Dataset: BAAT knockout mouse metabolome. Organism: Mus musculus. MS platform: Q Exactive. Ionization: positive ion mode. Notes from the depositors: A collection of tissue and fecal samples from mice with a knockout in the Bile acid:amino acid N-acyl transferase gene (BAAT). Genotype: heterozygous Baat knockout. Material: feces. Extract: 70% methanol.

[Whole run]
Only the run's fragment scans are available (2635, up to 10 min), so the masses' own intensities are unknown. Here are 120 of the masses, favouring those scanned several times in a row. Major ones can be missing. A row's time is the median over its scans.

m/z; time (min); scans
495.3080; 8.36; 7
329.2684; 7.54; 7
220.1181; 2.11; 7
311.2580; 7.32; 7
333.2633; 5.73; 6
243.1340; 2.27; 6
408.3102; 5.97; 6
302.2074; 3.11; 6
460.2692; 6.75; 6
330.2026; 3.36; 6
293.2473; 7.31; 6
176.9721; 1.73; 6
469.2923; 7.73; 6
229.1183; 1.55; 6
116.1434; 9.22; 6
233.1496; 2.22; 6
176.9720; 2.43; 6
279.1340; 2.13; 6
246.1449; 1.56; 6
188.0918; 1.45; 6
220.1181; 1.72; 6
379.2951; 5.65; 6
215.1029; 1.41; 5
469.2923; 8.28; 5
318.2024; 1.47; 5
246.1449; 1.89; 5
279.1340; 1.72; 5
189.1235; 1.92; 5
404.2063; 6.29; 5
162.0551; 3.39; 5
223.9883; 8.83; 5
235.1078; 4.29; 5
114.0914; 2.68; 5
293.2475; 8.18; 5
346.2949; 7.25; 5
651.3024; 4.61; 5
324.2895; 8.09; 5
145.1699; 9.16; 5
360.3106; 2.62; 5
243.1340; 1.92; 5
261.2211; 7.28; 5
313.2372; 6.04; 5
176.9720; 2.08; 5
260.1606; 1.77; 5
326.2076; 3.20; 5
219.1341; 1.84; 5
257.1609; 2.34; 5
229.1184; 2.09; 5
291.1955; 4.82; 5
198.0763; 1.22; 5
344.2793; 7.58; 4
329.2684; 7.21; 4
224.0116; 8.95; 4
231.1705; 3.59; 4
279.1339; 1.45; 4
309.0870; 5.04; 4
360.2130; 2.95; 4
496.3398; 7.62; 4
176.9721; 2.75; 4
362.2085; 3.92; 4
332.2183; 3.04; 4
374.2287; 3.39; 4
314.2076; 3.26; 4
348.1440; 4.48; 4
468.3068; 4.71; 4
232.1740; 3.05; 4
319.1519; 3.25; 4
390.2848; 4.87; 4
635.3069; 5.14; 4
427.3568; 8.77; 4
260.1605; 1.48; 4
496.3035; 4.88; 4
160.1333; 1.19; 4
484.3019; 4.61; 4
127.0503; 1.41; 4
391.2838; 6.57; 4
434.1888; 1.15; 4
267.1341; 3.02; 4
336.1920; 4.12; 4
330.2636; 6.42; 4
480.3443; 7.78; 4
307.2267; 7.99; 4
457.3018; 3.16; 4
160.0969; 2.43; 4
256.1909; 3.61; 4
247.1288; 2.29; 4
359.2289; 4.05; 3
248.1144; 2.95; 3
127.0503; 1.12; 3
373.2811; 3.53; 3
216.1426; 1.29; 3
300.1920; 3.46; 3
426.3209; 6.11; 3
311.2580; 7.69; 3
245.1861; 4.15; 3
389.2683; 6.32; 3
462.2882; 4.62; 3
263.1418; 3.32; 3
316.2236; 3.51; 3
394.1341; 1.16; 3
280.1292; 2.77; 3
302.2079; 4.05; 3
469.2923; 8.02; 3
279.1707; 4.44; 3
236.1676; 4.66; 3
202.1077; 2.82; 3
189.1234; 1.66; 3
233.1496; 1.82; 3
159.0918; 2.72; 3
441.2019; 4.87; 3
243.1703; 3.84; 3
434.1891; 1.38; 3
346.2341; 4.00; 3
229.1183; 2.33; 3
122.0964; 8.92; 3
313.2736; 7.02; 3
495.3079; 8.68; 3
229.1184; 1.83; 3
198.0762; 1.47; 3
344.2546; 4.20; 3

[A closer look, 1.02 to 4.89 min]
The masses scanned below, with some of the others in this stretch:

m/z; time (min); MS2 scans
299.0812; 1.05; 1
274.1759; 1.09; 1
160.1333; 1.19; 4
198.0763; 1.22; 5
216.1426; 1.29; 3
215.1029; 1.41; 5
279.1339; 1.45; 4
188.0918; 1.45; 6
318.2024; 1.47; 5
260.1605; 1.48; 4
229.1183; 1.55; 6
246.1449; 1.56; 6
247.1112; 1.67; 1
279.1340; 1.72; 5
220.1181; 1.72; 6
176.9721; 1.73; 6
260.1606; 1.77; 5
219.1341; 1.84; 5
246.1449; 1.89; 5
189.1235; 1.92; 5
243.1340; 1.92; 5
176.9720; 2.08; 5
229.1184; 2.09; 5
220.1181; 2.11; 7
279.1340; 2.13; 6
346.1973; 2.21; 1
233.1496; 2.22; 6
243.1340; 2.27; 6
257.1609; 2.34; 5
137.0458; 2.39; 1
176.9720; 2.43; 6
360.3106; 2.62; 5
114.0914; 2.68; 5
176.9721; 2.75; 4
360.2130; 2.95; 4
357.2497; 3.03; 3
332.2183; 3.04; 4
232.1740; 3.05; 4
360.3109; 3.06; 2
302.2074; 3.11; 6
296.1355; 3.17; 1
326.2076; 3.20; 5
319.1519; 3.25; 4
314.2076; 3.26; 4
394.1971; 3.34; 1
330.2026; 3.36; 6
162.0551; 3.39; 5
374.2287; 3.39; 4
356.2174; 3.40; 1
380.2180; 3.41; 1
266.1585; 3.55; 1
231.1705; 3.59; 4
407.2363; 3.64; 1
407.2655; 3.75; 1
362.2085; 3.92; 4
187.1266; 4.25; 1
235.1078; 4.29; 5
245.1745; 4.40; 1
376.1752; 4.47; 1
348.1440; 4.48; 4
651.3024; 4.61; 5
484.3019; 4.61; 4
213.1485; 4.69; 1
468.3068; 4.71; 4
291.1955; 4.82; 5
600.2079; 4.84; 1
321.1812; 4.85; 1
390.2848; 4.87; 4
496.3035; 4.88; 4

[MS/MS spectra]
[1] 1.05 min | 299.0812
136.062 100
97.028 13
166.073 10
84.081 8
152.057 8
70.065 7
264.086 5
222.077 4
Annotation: Tentative composition C11H15N4O4S+. The call may need more than this one scan.

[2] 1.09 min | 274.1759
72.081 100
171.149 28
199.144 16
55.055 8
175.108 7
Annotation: [M+H]+ of C12H23N3O4; a weak lead is Val-Val-Gly, CC(C)C(N)C(=O)NC(C(=O)NCC(=O)O)C(C)C or something close to it. Confidence 0.60.
Peaks:
  199.144 C10H19N2O2+ (C2H5NO2 lost)
  175.108 C7H15N2O3+ (C5H9NO lost)
  171.149 C9H19N2O+
  72.081 C4H10N+
  55.055 C4H7+

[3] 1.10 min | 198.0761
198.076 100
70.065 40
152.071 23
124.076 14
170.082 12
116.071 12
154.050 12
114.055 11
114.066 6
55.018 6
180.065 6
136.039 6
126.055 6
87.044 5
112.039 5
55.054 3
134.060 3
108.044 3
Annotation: [M+H-H2O]+ of C9H13NO5; a weak lead is Succinyl-L-proline, O=C(O)CCC(=O)N1CCCC1C(=O)O or something close to it. Confidence 0.52.
Possible structures for C9H13NO5 [M+H-H2O]+ (probability):
  Succinyl-L-proline, O=C(O)CCC(=O)N1CCCC1C(=O)O: 0.50
  not listed: 0.50
Peaks:
  198.076 C9H12NO4+ precursor
  180.065 C9H10NO3+ (H2O lost)
  170.082 C8H12NO3+ (CO lost)
  154.050 C7H8NO3+ (C2H4O lost)
  152.071 C8H10NO2+ (CH2O2 lost)
  136.039 C7H6NO2+ (C2H6O2 lost)
  134.060 C8H8NO+ (CH2O2 + H2O lost)
  126.055 C6H8NO2+ (C3H4O2 lost)
  124.076 C7H10NO+ (C2H2O3 lost)
  116.071 C5H10NO2+ (C4H2O2 lost)
  114.055 C5H8NO2+ (C4H4O2 lost)
  112.039 C5H6NO2+ (C4H6O2 lost)
  108.044 C6H6NO+ (C3H6O3 lost)
  87.044 C4H7O2+
  70.065 C4H8N+
  55.054 C4H7+
  55.018 C3H3O+

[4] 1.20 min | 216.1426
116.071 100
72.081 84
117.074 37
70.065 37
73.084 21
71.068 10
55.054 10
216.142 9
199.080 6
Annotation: Likely Valylproline, CC(C)C(N)C(=O)N1CCCC1C(=O)O or a close isomer (C10H18N2O3, [M+H]+). What was isolated is the M+1 isotope of that ion. Confidence 0.71.

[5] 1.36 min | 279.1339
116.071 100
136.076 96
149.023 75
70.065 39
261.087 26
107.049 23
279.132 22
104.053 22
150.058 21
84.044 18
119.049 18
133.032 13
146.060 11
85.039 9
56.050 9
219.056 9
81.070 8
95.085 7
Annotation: Likely tyrosyl-proline, NC(Cc1ccc(O)cc1)C(=O)N1CCCC1C(=O)O or a close isomer (C14H18N2O4, [M+H]+). Confidence 0.75.
Peaks:
  279.132 C14H19N2O4+ precursor
  149.023 C8H5O3+
  146.060 C9H8NO+
  136.076 C8H10NO+
  119.049 C8H7O+
  116.071 C5H10NO2+
  107.049 C7H7O+
  95.085 C7H11+
  85.039 C3H5N2O+
  84.044 C4H6NO+
  81.070 C6H9+
  70.065 C4H8N+
  56.050 C3H6N+

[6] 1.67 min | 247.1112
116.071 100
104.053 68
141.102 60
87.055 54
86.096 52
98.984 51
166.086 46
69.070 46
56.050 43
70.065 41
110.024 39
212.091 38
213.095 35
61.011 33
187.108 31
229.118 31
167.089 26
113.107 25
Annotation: Likely Methionylproline, CSCCC(N)C(=O)N1CCCC1C(=O)O or a close isomer (C10H18N2O3S, [M+H]+). This scan alone may not settle the call. Confidence 0.72.
Peaks:
  187.108 C8H15N2O3+ (C2H4S lost)
  166.086 C9H12NO2+
  141.102 C7H13N2O+
  116.071 C5H10NO2+
  113.107 C6H13N2+
  110.024 C5H4NO2+
  104.053 C4H10NS+
  87.055 C3H7N2O+
  86.096 C5H12N+
  70.065 C4H8N+
  69.070 C5H9+
  61.011 C2H5S+
  56.050 C3H6N+

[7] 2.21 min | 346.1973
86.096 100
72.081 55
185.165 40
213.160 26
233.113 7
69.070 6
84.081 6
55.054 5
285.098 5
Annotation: Likely formula C15H27N3O6 ([M+H]+, ion C15H28N3O6+). This scan alone may not settle the call. Confidence 0.86.
Peaks:
  233.113 C9H17N2O5+
  213.160 C11H21N2O2+
  185.165 C10H21N2O+
  86.096 C5H12N+
  84.081 C5H10N+
  72.081 C4H10N+
  69.070 C5H9+
  55.054 C4H7+

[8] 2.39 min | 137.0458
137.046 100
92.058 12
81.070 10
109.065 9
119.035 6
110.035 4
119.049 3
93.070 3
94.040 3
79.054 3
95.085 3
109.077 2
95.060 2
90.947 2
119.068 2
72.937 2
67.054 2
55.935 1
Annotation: Ion formula C5H5N4O+; adduct and structure open.

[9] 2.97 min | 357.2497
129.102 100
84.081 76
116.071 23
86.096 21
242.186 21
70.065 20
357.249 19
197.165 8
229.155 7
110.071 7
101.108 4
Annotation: [M+H]+ of C17H32N4O4; a weak lead is Lys-Leu-Pro, CC(C)CC(NC(=O)C(N)CCCCN)C(=O)N1CCCC1C(=O)O or something close to it. Confidence 0.51.
Possible structures for C17H32N4O4 [M+H]+ (probability):
  Lys-Leu-Pro, CC(C)CC(NC(=O)C(N)CCCCN)C(=O)N1CCCC1C(=O)O: 0.22
  Lys-Ile-Pro, CCC(C)C(NC(=O)C(N)CCCCN)C(=O)N1CCCC1C(=O)O: 0.15
  not listed: 0.63
Peaks:
  357.249 C17H33N4O4+ precursor
  242.186 C12H24N3O2+
  229.155 C11H21N2O3+
  197.165 C11H21N2O+
  129.102 C6H13N2O+
  116.071 C5H10NO2+
  110.071 C5H8N3+
  101.108 C5H13N2+
  86.096 C5H12N+
  84.081 C5H10N+
  70.065 C4H8N+

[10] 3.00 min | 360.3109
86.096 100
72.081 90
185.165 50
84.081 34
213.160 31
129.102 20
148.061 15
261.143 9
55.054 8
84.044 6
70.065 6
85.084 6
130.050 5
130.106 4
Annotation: Tentative composition C20H42NO4+. Confidence 0.59.
Peaks:
  148.061 C5H10NO4+
  130.050 C5H8NO3+
  86.096 C5H12N+
  84.081 C5H10N+
  84.044 C4H6NO+
  72.081 C4H10N+
  70.065 C4H8N+
  55.054 C4H7+

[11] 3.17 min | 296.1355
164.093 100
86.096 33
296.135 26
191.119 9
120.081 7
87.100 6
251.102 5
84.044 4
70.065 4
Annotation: Tentatively N6,N6-Dimethyladenosine, CN(C)c1ncnc2c1ncn2C1OC(CO)C(O)C1O (C12H17N5O4, [M+H]+). Confidence 0.55.
Possible structures for C12H17N5O4 [M+H]+ (probability):
  N6,N6-Dimethyladenosine, CN(C)c1ncnc2c1ncn2C1OC(CO)C(O)C1O: 0.55
  not listed: 0.45
Peaks:
  296.135 C12H18N5O4+ precursor
  191.119 C11H15N2O+
  164.093 C7H10N5+
  120.081 C8H10N+
  86.096 C5H12N+
  84.044 C4H6NO+
  70.065 C4H8N+

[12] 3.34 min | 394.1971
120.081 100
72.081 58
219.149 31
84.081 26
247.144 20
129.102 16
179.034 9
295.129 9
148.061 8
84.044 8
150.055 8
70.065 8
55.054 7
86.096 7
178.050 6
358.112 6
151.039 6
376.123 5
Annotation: [M+H]+ of C19H27N3O6; a weak lead is Val-Phe-Glu, CC(C)C(N)C(=O)NC(Cc1ccccc1)C(=O)NC(CCC(=O)O)C(=O)O or something close to it. Confidence 0.63.
Peaks:
  295.129 C14H19N2O5+ (C5H9NO lost)
  247.144 C14H19N2O2+
  219.149 C13H19N2O+
  179.034 C9H7O4+
  178.050 C9H8NO3+
  151.039 C8H7O3+
  150.055 C8H8NO2+
  148.061 C5H10NO4+
  129.102 C6H13N2O+
  120.081 C8H10N+
  86.096 C5H12N+
  84.081 C5H10N+
  84.044 C4H6NO+
  72.081 C4H10N+
  70.065 C4H8N+
  55.054 C4H7+

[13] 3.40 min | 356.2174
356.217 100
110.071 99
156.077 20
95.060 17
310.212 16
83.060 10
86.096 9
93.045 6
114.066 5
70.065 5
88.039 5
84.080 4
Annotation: Likely formula C17H29N3O5 ([M+H]+, ion C17H30N3O5+). Confidence 0.87.
Peaks:
  356.217 C17H30N3O5+ precursor
  310.212 C16H28N3O3+ (CH2O2 lost)
  156.077 C6H10N3O2+
  114.066 C4H8N3O+
  110.071 C5H8N3+
  95.060 C5H7N2+
  93.045 C5H5N2+
  88.039 C3H6NO2+
  86.096 C5H12N+
  84.080 C5H10N+
  83.060 C4H7N2+
  70.065 C4H8N+

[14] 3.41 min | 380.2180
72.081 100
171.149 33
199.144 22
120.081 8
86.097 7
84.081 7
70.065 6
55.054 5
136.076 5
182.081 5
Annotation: Likely Val-Val-Tyr, CC(C)C(N)C(=O)NC(C(=O)NC(Cc1ccc(O)cc1)C(=O)O)C(C)C or a close isomer (C19H29N3O5, [M+H]+). Confidence 0.71.
Peaks:
  199.144 C10H19N2O2+
  182.081 C9H12NO3+
  171.149 C9H19N2O+
  136.076 C8H10NO+
  120.081 C8H10N+
  86.097 C5H12N+
  84.081 C5H10N+
  72.081 C4H10N+
  70.065 C4H8N+
  55.054 C4H7+

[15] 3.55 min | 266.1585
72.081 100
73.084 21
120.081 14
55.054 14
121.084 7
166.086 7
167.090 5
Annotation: Likely Phenylalanylvaline, CC(C)C(NC(=O)C(N)Cc1ccccc1)C(=O)O or a close isomer (C14H20N2O3, [M+H]+). Confidence 0.73. Class: Carboxylic acids and derivatives. What was isolated is the M+1 isotope of that ion.

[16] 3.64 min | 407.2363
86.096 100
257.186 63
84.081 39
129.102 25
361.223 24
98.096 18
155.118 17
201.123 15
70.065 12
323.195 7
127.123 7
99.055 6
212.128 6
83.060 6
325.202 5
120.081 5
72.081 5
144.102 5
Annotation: Formula candidates: C22H35N2O3S+ 0.58. The first would be C22H34N2O3S as [M+H]+. If C22H35N2O3S+: fragments: 257.186 C13H25N2O3+, 212.128 C11H18NO3+, 201.123 C9H17N2O3+, 155.118 C8H15N2O+, 144.102 C7H14NO2+, 129.102 C6H13N2O+, 127.123 C7H15N2+, 120.081 C8H10N+, 99.055 C4H7N2O+, 98.096 C6H12N+, 86.096 C5H12N+, 84.081 C5H10N+, 83.060 C4H7N2+, 72.081 C4H10N+, 70.065 C4H8N+. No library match.

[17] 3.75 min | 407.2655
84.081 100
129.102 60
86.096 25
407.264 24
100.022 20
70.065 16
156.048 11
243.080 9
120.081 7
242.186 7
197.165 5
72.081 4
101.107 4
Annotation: Likely formula C21H34N4O4 ([M+H]+, ion C21H35N4O4+). Confidence 0.95. Class: Polypeptides.
Possible structures for C21H34N4O4 [M+H]+ (probability):
  Lys-Leu-Phe, CC(C)CC(NC(=O)C(N)CCCCN)C(=O)NC(Cc1ccccc1)C(=O)O: 0.17
  Lys-Ile-Phe, CCC(C)C(NC(=O)C(N)CCCCN)C(=O)NC(Cc1ccccc1)C(=O)O: 0.12
  Leu-Lys-Phe, CC(C)CC(N)C(=O)NC(CCCCN)C(=O)NC(Cc1ccccc1)C(=O)O: 0.05
  not listed: 0.66
Peaks:
  407.264 C21H35N4O4+ precursor
  242.186 C12H24N3O2+
  197.165 C11H21N2O+
  129.102 C6H13N2O+
  120.081 C8H10N+
  101.107 C5H13N2+
  86.096 C5H12N+
  84.081 C5H10N+
  72.081 C4H10N+
  70.065 C4H8N+

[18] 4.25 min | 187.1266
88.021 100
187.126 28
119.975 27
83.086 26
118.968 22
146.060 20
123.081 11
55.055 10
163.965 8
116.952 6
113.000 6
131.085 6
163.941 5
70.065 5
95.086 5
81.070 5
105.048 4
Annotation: [M+H]+ of C9H18N2S, probably 3-cyclohexyl-1,1-dimethylthiourea, CN(C)C(=S)NC1CCCCC1. Confidence 0.71.
Possible structures for C9H18N2S [M+H]+ (probability):
  3-cyclohexyl-1,1-dimethylthiourea, CN(C)C(=S)NC1CCCCC1: 0.71
  not listed: 0.29
Peaks:
  187.126 C9H19N2S+ precursor
  105.048 C3H9N2S+ (C6H10 lost)
  95.086 C7H11+ (C2H8N2S lost)
  88.021 C3H6NS+ (C6H13N lost)
  83.086 C6H11+ from *C1CCCCC1
  81.070 C6H9+
  70.065 C4H8N+
  55.055 C4H7+

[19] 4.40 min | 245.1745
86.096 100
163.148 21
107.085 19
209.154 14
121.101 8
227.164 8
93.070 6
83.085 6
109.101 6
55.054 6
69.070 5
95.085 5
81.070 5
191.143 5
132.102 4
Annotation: Neutral losses: 2 H2O to 209.154. Small ions: 109.101 C8H13+, 95.085 C7H11+, 86.096 C5H12N+, 83.085 C6H11+, 69.070 C5H9+, 55.054 C4H7+. Often a marker: 86.096 (leucine or isoleucine immonium); isomers are possible. No confident formula. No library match.

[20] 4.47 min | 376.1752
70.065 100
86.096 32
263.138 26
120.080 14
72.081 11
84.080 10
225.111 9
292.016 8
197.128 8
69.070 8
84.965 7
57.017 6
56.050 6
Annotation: Tentative composition C20H26NO6+. Confidence 0.56.
Peaks:
  120.080 C8H10N+
  86.096 C5H12N+
  84.080 C5H10N+
  72.081 C4H10N+
  70.065 C4H8N+
  69.070 C5H9+
  56.050 C3H6N+

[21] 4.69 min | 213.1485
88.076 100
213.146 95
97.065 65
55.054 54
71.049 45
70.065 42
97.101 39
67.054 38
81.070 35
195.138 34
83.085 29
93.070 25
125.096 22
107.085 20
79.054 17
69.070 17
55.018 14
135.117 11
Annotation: Neutral losses: H2O to 195.138. Small ions: 135.117 C10H15+, 125.096 C8H13O+, 107.085 C8H11+, 97.101 C7H13+, 97.065 C6H9O+, 93.070 C7H9+, 83.085 C6H11+, 81.070 C6H9+, 79.054 C6H7+, 71.049 C4H7O+, 69.070 C5H9+, 67.054 C5H7+, 55.054 C4H7+, 55.018 C3H3O+. No confident formula. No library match.

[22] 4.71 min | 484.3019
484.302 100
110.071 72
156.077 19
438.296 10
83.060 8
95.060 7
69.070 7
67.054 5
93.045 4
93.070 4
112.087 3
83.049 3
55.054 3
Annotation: Likely formula C24H41N3O7 ([M+H]+, ion C24H42N3O7+). Confidence 0.77. Class: Carboxylic acids and derivatives. This scan alone may not settle the call.
Peaks:
  484.302 C24H42N3O7+ precursor
  438.296 C23H40N3O5+ (CH2O2 lost)
  156.077 C6H10N3O2+
  112.087 C5H10N3+
  110.071 C5H8N3+
  95.060 C5H7N2+
  93.070 C7H9+
  93.045 C5H5N2+
  83.060 C4H7N2+
  83.049 C5H7O+
  69.070 C5H9+
  67.054 C5H7+
  55.054 C4H7+

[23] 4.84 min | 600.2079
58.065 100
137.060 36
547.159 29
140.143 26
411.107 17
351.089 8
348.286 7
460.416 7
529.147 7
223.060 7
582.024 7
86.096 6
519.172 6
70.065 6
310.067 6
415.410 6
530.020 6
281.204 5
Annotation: Tentative composition C30H34NO12+. This scan alone may not settle the call. Confidence 0.90.
Peaks:
  547.159 C30H27O10+ (2 H2O + NH3 lost)
  411.107 C22H19O8+
  223.060 C11H11O5+
  137.060 C8H9O2+

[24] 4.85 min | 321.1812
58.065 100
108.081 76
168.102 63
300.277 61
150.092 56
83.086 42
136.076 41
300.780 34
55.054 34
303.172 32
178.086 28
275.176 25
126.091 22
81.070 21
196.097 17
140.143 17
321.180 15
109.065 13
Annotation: Likely formula C17H24N2O4 ([M+H]+, ion C17H25N2O4+). This scan alone may not settle the call. Confidence 0.82.
Peaks:
  321.180 C17H25N2O4+ precursor
  275.176 C16H23N2O2+ (CH2O2 lost)
  196.097 C10H14NO3+
  178.086 C10H12NO2+
  168.102 C9H14NO2+
  150.092 C9H12NO+
  140.143 C9H18N+
  136.076 C8H10NO+
  126.091 C7H12NO+
  109.065 C7H9O+
  108.081 C7H10N+
  83.086 C6H11+
  81.070 C6H9+
  58.065 C3H8N+
  55.054 C4H7+

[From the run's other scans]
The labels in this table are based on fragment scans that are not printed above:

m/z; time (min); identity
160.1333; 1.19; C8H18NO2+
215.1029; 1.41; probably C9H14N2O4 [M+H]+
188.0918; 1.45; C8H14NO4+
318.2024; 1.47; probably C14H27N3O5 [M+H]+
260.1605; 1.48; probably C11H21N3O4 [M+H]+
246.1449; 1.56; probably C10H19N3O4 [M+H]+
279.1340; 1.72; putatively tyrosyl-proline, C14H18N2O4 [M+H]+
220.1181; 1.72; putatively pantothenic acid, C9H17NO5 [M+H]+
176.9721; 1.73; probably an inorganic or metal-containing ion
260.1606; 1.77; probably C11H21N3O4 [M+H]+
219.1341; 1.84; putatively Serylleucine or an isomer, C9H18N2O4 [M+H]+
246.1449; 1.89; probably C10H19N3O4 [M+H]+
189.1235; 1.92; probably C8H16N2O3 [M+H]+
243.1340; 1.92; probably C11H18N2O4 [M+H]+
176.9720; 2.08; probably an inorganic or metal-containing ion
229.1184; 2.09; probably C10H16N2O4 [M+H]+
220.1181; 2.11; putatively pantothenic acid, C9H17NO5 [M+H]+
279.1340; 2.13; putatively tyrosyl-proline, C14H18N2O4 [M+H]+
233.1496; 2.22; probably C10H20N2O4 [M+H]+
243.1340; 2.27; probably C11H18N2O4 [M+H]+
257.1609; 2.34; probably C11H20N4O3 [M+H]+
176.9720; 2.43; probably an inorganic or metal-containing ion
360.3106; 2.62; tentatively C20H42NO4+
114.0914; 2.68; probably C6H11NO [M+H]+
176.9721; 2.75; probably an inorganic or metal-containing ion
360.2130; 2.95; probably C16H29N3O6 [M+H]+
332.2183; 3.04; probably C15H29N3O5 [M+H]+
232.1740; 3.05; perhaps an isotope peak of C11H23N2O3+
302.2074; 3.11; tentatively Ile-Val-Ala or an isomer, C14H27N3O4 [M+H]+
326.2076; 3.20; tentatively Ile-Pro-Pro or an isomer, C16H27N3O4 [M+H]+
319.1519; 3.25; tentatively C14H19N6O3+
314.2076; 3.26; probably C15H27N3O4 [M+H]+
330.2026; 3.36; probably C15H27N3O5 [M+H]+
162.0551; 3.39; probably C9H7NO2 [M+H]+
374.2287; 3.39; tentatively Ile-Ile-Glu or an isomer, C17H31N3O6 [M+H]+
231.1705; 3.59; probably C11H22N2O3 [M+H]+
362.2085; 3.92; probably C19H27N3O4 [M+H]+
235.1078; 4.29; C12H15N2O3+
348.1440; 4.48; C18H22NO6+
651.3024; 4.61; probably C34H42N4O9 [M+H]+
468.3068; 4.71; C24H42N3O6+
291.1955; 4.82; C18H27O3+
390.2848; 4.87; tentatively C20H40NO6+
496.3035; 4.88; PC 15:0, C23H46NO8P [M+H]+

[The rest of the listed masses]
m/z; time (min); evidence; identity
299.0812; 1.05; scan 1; tentatively C11H15N4O4S+
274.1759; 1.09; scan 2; tentatively Val-Val-Gly or an isomer, C12H23N3O4 [M+H]+
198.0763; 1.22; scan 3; tentatively Succinyl-L-proline or an isomer, C9H13NO5 [M+H-H2O]+
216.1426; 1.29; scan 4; perhaps an isotope peak of C10H19N2O3+
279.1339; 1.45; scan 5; likely tyrosyl-proline or an isomer, C14H18N2O4 [M+H]+
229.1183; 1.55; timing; probably [M+H-NH3]+ of the molecule that gives 246.1449 (C10H19N3O4)
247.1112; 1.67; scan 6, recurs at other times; likely Methionylproline or an isomer, C10H18N2O3S [M+H]+ (perhaps background, or a peak's tail)
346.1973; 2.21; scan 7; probably C15H27N3O6 [M+H]+
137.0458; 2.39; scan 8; probably C5H5N4O+
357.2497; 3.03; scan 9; tentatively Lys-Leu-Pro or an isomer, C17H32N4O4 [M+H]+
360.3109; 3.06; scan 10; tentatively C20H42NO4+
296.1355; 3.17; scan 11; tentatively N6,N6-Dimethyladenosine, C12H17N5O4 [M+H]+
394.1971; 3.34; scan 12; tentatively Val-Phe-Glu or an isomer, C19H27N3O6 [M+H]+
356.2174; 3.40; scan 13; probably C17H29N3O5 [M+H]+
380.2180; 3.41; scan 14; likely Val-Val-Tyr or an isomer, C19H29N3O5 [M+H]+
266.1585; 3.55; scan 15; perhaps an isotope peak of C14H21N2O3+
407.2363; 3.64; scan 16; unknown
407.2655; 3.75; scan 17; probably C21H34N4O4 [M+H]+
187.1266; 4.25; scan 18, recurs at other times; likely 3-cyclohexyl-1,1-dimethylthiourea, C9H18N2S [M+H]+ (perhaps background, or a peak's tail)
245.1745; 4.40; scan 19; unknown
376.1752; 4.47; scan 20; tentatively C20H26NO6+
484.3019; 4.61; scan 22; probably C24H41N3O7 [M+H]+
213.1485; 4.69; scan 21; unknown
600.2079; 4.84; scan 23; tentatively C30H34NO12+
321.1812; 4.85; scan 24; probably C17H24N2O4 [M+H]+

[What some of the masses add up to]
- At 1.56 min, 2 masses probably come from one molecule, C10H19N3O4: 246.1449 [M+H]+ and 229.1183 [M+H-NH3]+.